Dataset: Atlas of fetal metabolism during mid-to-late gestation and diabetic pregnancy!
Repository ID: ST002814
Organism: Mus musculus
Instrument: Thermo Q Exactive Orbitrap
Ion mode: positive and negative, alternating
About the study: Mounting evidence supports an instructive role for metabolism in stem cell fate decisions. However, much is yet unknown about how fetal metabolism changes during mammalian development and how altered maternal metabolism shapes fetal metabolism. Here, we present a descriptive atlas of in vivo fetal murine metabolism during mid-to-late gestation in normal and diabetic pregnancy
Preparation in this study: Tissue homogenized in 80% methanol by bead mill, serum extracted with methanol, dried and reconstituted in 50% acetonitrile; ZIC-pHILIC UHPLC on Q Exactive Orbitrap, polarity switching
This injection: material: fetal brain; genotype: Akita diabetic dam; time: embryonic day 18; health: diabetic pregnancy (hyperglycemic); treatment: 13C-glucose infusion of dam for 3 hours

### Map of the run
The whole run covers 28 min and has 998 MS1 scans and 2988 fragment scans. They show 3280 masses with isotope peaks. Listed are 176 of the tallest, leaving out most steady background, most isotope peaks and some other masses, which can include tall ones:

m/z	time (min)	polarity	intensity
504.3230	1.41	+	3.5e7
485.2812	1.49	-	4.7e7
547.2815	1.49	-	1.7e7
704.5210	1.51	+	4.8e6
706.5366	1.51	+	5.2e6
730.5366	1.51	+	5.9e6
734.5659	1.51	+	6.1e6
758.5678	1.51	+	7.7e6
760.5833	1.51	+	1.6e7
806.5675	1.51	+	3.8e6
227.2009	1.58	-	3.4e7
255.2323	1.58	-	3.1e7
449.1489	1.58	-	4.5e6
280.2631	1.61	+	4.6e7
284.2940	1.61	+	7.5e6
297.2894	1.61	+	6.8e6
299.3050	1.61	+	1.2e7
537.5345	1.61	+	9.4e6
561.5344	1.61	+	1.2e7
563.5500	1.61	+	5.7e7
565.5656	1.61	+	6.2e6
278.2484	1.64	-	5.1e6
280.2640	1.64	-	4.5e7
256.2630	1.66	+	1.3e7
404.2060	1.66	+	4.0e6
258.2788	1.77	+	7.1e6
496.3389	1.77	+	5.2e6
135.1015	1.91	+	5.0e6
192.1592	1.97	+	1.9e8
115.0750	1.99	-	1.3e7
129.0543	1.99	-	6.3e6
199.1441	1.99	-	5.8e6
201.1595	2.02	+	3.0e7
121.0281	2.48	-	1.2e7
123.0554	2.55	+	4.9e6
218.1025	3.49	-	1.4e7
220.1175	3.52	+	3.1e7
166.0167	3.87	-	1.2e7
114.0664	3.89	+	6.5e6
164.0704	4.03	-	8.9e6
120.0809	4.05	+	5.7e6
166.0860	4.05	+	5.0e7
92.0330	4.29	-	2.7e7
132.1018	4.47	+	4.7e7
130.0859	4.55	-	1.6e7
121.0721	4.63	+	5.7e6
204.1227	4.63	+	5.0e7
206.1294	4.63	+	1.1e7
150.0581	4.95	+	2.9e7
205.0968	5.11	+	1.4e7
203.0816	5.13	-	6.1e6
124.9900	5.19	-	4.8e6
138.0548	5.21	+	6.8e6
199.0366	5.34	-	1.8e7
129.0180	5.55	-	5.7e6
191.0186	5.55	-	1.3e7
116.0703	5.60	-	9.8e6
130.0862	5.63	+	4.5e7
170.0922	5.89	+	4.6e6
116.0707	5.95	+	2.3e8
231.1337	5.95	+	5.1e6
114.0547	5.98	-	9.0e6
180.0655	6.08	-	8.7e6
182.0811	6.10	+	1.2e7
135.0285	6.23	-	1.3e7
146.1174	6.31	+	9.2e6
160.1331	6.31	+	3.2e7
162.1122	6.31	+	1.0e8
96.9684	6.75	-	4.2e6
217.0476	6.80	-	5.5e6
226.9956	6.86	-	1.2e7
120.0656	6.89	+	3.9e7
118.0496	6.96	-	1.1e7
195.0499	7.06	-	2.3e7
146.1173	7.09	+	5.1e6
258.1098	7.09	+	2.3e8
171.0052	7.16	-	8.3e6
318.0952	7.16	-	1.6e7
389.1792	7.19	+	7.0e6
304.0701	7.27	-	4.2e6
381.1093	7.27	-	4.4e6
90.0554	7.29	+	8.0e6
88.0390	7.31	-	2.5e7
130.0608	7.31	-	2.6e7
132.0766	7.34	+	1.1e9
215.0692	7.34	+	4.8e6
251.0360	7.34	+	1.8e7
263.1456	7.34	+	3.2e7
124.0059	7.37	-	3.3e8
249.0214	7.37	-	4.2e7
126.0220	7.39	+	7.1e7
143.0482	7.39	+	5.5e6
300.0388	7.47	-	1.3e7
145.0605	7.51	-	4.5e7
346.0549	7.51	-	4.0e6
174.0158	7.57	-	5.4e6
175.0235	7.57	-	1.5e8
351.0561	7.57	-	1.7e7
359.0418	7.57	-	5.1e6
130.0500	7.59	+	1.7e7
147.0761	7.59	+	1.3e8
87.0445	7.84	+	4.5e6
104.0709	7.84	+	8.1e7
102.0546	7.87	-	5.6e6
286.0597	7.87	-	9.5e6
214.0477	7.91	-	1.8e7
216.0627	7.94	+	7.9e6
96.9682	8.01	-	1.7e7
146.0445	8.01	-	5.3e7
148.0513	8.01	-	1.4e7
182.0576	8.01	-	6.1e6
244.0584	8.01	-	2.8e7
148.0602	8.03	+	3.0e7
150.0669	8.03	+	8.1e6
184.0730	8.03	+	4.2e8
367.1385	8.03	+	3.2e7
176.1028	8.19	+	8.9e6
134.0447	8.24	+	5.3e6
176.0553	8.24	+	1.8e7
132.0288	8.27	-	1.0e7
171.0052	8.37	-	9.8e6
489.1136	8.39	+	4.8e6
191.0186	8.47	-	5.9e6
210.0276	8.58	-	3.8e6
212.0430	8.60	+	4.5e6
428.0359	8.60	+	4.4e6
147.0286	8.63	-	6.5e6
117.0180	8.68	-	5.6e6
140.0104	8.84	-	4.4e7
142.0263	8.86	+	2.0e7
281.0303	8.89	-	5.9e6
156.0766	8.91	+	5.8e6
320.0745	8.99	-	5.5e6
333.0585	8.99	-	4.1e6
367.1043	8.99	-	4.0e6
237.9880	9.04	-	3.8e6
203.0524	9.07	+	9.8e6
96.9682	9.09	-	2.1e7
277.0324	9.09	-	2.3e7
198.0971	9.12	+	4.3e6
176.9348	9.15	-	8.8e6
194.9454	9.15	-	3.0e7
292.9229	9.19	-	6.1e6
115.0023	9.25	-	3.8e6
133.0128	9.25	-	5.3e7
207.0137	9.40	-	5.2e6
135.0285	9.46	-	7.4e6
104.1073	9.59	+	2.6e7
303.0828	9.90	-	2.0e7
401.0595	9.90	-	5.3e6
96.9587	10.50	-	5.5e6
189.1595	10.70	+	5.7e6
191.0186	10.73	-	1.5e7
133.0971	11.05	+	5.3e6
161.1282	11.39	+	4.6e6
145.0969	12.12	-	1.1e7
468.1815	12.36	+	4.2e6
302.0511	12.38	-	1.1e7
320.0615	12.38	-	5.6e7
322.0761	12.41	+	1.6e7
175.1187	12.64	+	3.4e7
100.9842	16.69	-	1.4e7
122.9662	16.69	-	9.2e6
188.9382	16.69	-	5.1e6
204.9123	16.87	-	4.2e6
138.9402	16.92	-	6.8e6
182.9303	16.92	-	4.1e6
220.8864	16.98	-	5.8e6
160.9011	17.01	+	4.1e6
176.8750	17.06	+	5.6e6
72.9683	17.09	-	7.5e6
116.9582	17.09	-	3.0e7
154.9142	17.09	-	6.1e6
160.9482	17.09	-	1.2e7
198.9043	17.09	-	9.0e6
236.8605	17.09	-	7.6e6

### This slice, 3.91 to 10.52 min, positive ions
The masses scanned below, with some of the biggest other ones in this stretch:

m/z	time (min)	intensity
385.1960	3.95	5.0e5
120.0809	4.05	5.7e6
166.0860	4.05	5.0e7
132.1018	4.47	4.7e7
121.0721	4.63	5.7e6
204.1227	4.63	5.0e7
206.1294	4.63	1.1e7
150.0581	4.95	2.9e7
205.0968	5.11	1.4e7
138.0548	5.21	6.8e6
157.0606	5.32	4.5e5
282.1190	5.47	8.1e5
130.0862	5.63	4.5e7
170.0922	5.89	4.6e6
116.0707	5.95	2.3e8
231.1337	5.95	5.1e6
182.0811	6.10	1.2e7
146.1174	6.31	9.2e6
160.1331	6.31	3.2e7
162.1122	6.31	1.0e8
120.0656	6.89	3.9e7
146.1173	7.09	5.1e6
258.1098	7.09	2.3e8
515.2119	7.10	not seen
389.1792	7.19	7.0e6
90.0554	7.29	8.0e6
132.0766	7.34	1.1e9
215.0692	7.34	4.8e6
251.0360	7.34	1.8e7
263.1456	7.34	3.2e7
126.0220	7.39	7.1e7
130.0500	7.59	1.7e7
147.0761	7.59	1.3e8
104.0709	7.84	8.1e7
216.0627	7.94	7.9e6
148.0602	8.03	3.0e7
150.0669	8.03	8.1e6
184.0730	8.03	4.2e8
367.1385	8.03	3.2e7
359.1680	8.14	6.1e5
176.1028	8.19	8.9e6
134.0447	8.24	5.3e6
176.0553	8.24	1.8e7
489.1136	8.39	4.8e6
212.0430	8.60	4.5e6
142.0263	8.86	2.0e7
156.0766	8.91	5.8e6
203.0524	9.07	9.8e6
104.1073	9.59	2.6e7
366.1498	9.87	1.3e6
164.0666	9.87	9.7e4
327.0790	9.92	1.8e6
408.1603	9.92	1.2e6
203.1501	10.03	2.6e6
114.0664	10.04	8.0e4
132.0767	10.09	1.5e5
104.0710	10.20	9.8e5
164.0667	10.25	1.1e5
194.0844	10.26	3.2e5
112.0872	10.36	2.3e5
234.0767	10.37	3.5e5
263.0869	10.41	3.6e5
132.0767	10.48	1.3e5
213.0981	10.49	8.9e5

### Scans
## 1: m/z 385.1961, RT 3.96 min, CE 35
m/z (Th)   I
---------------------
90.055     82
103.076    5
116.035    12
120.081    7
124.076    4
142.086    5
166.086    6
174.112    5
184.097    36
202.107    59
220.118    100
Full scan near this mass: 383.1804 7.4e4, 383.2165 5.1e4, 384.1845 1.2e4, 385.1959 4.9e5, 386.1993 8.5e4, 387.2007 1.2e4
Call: Best ion formula, uncertain: C18H29N2O7+. (p = 0.85).
Peaks: 220.118: C9H18NO5+ | 202.107: C9H16NO4+ | 184.097: C9H14NO3+ | 174.112: C8H16NO3+ | 166.086: C9H12NO2+ | 142.086: C7H12NO2+ | 124.076: C7H10NO+ | 120.081: C8H10N+ | 116.035: C4H6NO3+ | 103.076: C5H11O2+ | 90.055: C3H8NO2+

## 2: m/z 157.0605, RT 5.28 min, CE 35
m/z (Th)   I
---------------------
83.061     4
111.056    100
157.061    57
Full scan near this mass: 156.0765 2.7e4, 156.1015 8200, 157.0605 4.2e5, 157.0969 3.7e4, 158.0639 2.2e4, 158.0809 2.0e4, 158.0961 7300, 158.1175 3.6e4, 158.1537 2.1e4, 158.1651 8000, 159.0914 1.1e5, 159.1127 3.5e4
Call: C6H9N2O3+; most likely C6H8N2O3 as [M+H]+. No structure assigned. (p = 0.99).
Chance of each structure for C6H8N2O3 [M+H]+: 0.35 O=C(O)C(O)Cc1c[nH]cn1 | 0.04 2-(5-hydroxy-3-methylimidazol-4-yl)acetic acid, Cn1cnc(O)c1CC(=O)O | 0.04 2-hydroxy-2-(3-methylimidazol-4-yl)acetic acid, Cn1cncc1C(O)C(=O)O | 0.57 something else
Peaks: 157.061: C6H9N2O3+ (precursor) | 111.056: C5H7N2O+ | 83.061: C4H7N2+

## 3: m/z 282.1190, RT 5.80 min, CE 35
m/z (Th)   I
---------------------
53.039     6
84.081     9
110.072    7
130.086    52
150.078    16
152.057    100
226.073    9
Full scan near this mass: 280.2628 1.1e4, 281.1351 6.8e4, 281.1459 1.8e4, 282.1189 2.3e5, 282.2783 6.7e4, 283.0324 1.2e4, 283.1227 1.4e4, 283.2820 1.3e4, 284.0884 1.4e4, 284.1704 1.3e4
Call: Best ion formula, uncertain: C11H16N5O4+. (p = 0.73).
Peaks: 152.057: C5H6N5O+ | 150.078: C6H8N5+ | 130.086: C6H12NO2+ | 110.072: C5H8N3+ | 84.081: C5H10N+ | 53.039: C4H5+

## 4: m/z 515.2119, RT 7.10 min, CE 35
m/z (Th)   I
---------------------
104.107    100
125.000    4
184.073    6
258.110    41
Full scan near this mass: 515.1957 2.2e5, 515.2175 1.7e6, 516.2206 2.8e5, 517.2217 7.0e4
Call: The ion is C16H41N2O12P2+. (p = 0.95).
Peaks: 258.110: C8H21NO6P+ | 184.073: C5H15NO4P+ | 104.107: C5H14NO+

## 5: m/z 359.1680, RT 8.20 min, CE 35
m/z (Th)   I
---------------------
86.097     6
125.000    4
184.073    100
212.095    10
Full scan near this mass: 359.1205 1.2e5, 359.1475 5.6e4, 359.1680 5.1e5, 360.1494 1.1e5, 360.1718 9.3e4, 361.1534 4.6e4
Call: Formula candidates: C16H24N4NaO4+ 0.09. Low-mass fragments fit 86.097 C5H12N+.

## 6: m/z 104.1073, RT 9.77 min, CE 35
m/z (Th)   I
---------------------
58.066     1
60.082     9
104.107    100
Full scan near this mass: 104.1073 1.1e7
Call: Best ion formula, uncertain: C5H14NO+. (p = 0.70).
Peaks: 104.107: C5H14NO+ (precursor) | 60.082: C3H10N+ | 58.066: C3H8N+

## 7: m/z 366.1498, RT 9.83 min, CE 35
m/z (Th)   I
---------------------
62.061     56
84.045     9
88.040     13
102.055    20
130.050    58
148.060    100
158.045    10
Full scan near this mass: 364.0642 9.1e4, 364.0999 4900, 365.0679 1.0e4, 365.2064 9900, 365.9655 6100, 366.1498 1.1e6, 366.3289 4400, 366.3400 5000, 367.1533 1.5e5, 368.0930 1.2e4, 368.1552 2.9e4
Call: Low-mass fragments fit 130.050 C5H8NO3+, 102.055 C4H8NO2+, 88.040 C3H6NO2+, 84.045 C4H6NO+, 62.061 C2H8NO+.

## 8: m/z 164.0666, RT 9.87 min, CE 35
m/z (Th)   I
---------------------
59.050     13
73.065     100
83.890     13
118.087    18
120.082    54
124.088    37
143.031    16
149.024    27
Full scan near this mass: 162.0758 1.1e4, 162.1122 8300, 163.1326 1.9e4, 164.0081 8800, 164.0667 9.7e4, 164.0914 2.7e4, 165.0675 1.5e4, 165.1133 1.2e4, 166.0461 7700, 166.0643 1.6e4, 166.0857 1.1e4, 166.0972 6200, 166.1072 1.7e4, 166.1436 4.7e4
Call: Unknown.

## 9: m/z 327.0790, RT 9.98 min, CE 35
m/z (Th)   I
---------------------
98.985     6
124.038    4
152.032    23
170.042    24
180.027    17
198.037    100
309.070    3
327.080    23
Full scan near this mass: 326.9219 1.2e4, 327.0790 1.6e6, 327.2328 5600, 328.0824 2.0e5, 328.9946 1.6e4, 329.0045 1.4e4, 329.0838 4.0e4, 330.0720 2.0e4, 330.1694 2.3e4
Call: Likely spaglumic acid, CC(=O)NC(CC(=O)O)C(=O)NC(CCC(=O)O)C(=O)O or a close isomer (C11H16N2O8, [M+Na]+). (p = 0.83).
Peaks: 327.080: C11H16N2NaO8+ (precursor) | 198.037: C6H9NNaO5+ | 180.027: C6H7NNaO4+ | 170.042: C5H9NNaO4+ | 152.032: C5H7NNaO3+

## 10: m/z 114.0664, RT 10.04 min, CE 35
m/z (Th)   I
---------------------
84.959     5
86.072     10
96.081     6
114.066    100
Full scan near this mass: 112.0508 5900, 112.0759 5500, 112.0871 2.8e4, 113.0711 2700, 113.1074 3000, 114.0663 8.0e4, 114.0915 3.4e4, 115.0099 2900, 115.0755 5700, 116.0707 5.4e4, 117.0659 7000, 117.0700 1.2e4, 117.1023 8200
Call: Best ion formula, uncertain: C4H8N3O+.

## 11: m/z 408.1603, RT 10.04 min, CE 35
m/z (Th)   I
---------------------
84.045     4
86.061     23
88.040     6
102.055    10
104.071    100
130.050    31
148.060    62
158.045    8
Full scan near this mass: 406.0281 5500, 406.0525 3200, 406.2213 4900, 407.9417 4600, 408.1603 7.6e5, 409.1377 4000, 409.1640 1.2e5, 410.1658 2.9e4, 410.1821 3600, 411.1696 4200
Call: Best ion formula, uncertain: C15H26N3O10+. Another ion of the same compound would help confirm this. (p = 0.80).
Peaks: 158.045: C6H8NO4+ | 148.060: C5H10NO4+ | 130.050: C5H8NO3+ | 104.071: C4H10NO2+ | 102.055: C4H8NO2+ | 88.040: C3H6NO2+ | 86.061: C4H8NO+ | 84.045: C4H6NO+

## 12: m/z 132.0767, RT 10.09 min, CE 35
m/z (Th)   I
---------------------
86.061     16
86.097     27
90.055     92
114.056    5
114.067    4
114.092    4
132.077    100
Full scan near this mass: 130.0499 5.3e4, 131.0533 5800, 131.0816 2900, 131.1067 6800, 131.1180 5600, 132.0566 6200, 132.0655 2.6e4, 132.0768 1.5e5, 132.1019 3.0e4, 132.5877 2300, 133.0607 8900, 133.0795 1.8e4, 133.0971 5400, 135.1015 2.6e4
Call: [M+H]+ of C4H9N3O2; best candidate, uncertain: Creatine, CN(CC(=O)O)C(=N)N. (p = 0.68).
Chance of each structure for C4H9N3O2 [M+H]+: 0.68 Creatine, CN(CC(=O)O)C(=N)N | 0.32 something else
Peaks: 132.077: C4H10N3O2+ (precursor) | 114.067: C4H8N3O+ | 90.055: C3H8NO2+

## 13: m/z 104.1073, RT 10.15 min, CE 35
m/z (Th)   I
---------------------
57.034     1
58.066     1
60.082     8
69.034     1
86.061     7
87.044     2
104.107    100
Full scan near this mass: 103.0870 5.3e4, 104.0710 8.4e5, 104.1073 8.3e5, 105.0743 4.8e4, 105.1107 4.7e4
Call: Likely Choline, C[N+](C)(C)CCO (C5H14NO, [M]+). (p = 0.89) Likely class: Organonitrogen compounds. The spectrum may be mixed.
Chance of each structure for C5H14NO [M]+: 0.89 Choline, C[N+](C)(C)CCO | 0.11 something else
Peaks: 104.107: C5H14NO+ (precursor) | 60.082: C3H10N+ protonated trimethylamine | 58.066: C3H8N+ dimethyliminium | 57.034: C3H5O+

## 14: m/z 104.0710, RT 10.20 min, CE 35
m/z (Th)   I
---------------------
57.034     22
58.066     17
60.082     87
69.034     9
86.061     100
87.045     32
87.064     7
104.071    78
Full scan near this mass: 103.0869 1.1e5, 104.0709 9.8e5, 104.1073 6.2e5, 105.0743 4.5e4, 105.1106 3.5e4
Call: Likely 3-aminoisobutanoic acid, CC(CN)C(=O)O (C4H9NO2, [M+H]+). (p = 0.72).
Chance of each structure for C4H9NO2 [M+H]+: 0.72 3-aminoisobutanoic acid, CC(CN)C(=O)O | 0.28 something else
Peaks: 104.071: C4H10NO2+ (precursor) | 87.045: C4H7O2+ | 86.061: C4H8NO+ | 69.034: C4H5O+ | 60.082: C3H10N+ | 58.066: C3H8N+ | 57.034: C3H5O+

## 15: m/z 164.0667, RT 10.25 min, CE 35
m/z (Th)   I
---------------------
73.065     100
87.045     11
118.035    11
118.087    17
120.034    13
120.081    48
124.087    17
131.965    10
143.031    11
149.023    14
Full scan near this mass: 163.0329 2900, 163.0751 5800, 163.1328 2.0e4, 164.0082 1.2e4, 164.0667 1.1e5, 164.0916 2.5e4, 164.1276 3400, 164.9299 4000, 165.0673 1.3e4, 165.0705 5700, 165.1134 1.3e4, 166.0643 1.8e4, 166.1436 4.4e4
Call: Unassigned.

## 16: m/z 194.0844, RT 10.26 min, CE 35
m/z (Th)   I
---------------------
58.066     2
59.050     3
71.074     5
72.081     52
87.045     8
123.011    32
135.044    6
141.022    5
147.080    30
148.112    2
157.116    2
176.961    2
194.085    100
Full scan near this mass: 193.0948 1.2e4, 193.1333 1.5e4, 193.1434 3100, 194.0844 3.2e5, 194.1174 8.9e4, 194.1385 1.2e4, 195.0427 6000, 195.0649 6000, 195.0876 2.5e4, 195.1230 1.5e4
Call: Best ion formula, uncertain: C7H16NO3S+. (p = 0.77).
Peaks: 194.085: C7H16NO3S+ (precursor) | 123.011: C3H7O3S+ | 87.045: C4H7O2+ | 72.081: C4H10N+ | 59.050: C3H7O+

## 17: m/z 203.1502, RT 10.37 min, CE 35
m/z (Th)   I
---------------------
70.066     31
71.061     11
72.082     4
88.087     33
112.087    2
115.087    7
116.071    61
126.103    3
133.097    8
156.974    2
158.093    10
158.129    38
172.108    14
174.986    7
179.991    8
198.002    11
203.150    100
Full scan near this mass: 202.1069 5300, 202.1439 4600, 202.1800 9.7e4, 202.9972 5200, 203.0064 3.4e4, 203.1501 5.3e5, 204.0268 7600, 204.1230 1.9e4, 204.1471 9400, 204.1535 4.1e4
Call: [M+H]+ of C8H18N4O2; best candidate, uncertain: Symmetric dimethylarginine, CN=C(NC)NCCCC(N)C(=O)O. (p = 0.52).
Chance of each structure for C8H18N4O2 [M+H]+: 0.52 Symmetric dimethylarginine, CN=C(NC)NCCCC(N)C(=O)O | 0.12 N,N-dimethylarginine, [H]N=C(NCCCC(N)C(=O)O)N(C)C | 0.36 something else
Peaks: 203.150: C8H19N4O2+ (precursor) | 172.108: C7H14N3O2+ | 158.129: C7H16N3O+ | 158.093: C6H12N3O2+ | 133.097: C5H13N2O2+ | 126.103: C6H12N3+ | 116.071: C5H10NO2+ | 115.087: C5H11N2O+ | 88.087: C3H10N3+ | 72.082: C4H10N+ | 71.061: C3H7N2+ | 70.066: C4H8N+

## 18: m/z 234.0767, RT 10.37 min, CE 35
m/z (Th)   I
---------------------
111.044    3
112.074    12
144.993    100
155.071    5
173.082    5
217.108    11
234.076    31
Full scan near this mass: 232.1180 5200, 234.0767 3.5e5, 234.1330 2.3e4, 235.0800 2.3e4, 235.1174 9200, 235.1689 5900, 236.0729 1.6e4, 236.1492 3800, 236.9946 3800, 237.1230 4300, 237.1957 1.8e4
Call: [M+Na]+ of C7H17NO4S; best candidate, uncertain: C[N+](C)(CCO)CCCS(=O)(=O)[O-]. (p = 0.59).
Chance of each structure for C7H17NO4S [M+Na]+: 0.59 C[N+](C)(CCO)CCCS(=O)(=O)[O-] | 0.41 something else
Peaks: 234.076: C7H17NNaO4S+ (precursor) | 144.993: C3H6NaO3S+ | 112.074: C4H11NNaO+

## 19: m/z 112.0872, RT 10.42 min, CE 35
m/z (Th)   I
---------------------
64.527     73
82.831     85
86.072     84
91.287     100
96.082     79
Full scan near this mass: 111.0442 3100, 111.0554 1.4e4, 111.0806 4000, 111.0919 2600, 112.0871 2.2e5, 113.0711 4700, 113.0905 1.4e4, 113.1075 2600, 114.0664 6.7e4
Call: The ion is C5H10N3+. This scan alone may not settle the call. Much of the strong signal is not assigned to this ion.

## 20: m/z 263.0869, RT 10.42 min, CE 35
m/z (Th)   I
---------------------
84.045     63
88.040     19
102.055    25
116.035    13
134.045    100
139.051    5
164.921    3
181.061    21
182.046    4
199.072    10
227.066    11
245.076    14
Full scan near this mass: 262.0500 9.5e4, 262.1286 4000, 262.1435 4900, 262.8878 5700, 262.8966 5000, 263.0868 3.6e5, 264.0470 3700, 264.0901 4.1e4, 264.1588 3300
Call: Likely NC(CCC(=O)O)C(=O)NC(CC(=O)O)C(=O)O or a close isomer (C9H14N2O7, [M+H]+). (p = 0.70).
Peaks: 245.076: C9H13N2O6+ | 227.066: C9H11N2O5+ | 199.072: C8H11N2O4+ | 181.061: C8H9N2O3+ | 134.045: C4H8NO4+ | 116.035: C4H6NO3+ | 102.055: C4H8NO2+ | 88.040: C3H6NO2+ | 84.045: C4H6NO+

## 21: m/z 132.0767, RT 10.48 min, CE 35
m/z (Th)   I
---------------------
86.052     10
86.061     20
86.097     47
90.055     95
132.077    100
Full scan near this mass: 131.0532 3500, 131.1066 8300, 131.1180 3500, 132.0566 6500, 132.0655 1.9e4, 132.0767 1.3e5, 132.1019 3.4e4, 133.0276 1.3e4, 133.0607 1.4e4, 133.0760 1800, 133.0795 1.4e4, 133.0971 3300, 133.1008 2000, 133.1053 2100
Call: [M+H]+ of C4H9N3O2; best candidate, uncertain: Creatine, CN(CC(=O)O)C(=N)N. (p = 0.67).
Chance of each structure for C4H9N3O2 [M+H]+: 0.67 Creatine, CN(CC(=O)O)C(=N)N | 0.33 something else
Peaks: 132.077: C4H10N3O2+ (precursor) | 90.055: C3H8NO2+

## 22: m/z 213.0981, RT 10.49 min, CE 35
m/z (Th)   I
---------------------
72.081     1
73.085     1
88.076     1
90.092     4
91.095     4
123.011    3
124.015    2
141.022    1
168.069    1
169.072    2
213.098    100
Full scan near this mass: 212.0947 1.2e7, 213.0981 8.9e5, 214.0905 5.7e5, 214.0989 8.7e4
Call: The ion is C7H18NO4S+. The selected precursor is its M+1 isotope peak. (p = 0.98)

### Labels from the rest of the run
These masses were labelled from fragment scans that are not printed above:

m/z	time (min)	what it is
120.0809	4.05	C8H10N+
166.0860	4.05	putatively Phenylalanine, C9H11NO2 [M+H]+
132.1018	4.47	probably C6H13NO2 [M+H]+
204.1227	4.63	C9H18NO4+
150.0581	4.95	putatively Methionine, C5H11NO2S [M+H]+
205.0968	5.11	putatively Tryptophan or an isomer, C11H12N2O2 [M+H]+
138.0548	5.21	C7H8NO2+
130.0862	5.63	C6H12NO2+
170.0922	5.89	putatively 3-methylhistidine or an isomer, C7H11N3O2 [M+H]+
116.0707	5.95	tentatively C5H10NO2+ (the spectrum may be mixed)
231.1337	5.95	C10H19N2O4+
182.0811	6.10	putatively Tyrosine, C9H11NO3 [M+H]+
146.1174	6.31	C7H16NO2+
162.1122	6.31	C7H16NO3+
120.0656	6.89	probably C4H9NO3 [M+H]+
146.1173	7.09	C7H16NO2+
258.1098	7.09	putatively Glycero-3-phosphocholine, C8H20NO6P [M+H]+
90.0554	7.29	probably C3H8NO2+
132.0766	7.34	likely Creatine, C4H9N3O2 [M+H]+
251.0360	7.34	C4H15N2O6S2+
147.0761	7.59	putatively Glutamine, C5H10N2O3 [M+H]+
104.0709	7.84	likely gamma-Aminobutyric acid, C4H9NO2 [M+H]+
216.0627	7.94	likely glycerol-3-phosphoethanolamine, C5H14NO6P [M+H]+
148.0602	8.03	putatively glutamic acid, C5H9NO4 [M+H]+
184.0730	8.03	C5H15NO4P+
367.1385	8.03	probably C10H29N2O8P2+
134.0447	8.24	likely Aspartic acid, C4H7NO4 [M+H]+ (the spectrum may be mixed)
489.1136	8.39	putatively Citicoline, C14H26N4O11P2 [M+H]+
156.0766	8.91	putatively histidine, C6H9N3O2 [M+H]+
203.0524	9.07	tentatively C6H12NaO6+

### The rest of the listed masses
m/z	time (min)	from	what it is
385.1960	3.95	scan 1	tentatively C18H29N2O7+
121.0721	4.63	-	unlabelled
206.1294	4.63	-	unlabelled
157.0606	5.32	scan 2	probably C6H8N2O3 [M+H]+
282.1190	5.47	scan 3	tentatively C11H16N5O4+
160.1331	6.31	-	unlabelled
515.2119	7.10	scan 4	C16H41N2O12P2+ (not in the survey scan, so doubtful)
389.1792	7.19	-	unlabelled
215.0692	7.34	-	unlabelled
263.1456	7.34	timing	probably [2M+H]+ of the molecule that gives 132.0766 (likely Creatine)
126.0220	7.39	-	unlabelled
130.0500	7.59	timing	probably [M+H-NH3]+ of the molecule that gives 147.0761 (putatively Glutamine)
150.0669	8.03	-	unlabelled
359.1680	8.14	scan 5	unlabelled
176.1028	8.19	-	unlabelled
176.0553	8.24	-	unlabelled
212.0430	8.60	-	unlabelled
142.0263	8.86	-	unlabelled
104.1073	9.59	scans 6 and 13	likely Choline, C5H14NO [M]+ (the spectrum may be mixed)
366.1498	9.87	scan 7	unlabelled
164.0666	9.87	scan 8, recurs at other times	unlabelled (perhaps background, or a peak's tail)
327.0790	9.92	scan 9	likely spaglumic acid or an isomer, C11H16N2O8 [M+Na]+
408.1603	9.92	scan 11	tentatively C15H26N3O10+
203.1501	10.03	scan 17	tentatively Symmetric dimethylarginine, C8H18N4O2 [M+H]+
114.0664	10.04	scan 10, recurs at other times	tentatively C4H8N3O+ (perhaps background, or a peak's tail)
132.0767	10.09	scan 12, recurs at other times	tentatively Creatine, C4H9N3O2 [M+H]+ (perhaps background, or a peak's tail)
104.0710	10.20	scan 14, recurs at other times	likely 3-aminoisobutanoic acid, C4H9NO2 [M+H]+ (perhaps background, or a peak's tail)
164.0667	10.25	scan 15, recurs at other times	unlabelled (perhaps background, or a peak's tail)
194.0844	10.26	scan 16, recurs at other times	tentatively C7H16NO3S+ (perhaps background, or a peak's tail)
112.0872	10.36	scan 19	probably C5H10N3+ (the spectrum may be mixed)
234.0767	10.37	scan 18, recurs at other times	tentatively C[N+](C)(CCO)CCCS(=O)(=O)[O-], C7H17NO4S [M+Na]+, usually a lab contaminant (perhaps background, or a peak's tail)
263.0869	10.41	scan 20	likely NC(CCC(=O)O)C(=O)NC(CC(=O)O)C(=O)O or an isomer, C9H14N2O7 [M+H]+
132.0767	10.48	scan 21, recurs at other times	tentatively Creatine, C4H9N3O2 [M+H]+ (perhaps background, or a peak's tail)
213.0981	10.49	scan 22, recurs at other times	perhaps an isotope peak of C7H18NO4S+ (perhaps background, or a peak's tail)

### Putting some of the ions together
- At 7.34 min, 2 masses probably come from one molecule, likely Creatine (C4H9N3O2): 132.0766 [M+H]+ and 263.1456 [2M+H]+.
- At 7.59 min, 2 masses probably come from one molecule, putatively Glutamine (C5H10N2O3): 147.0761 [M+H]+ and 130.0500 [M+H-NH3]+.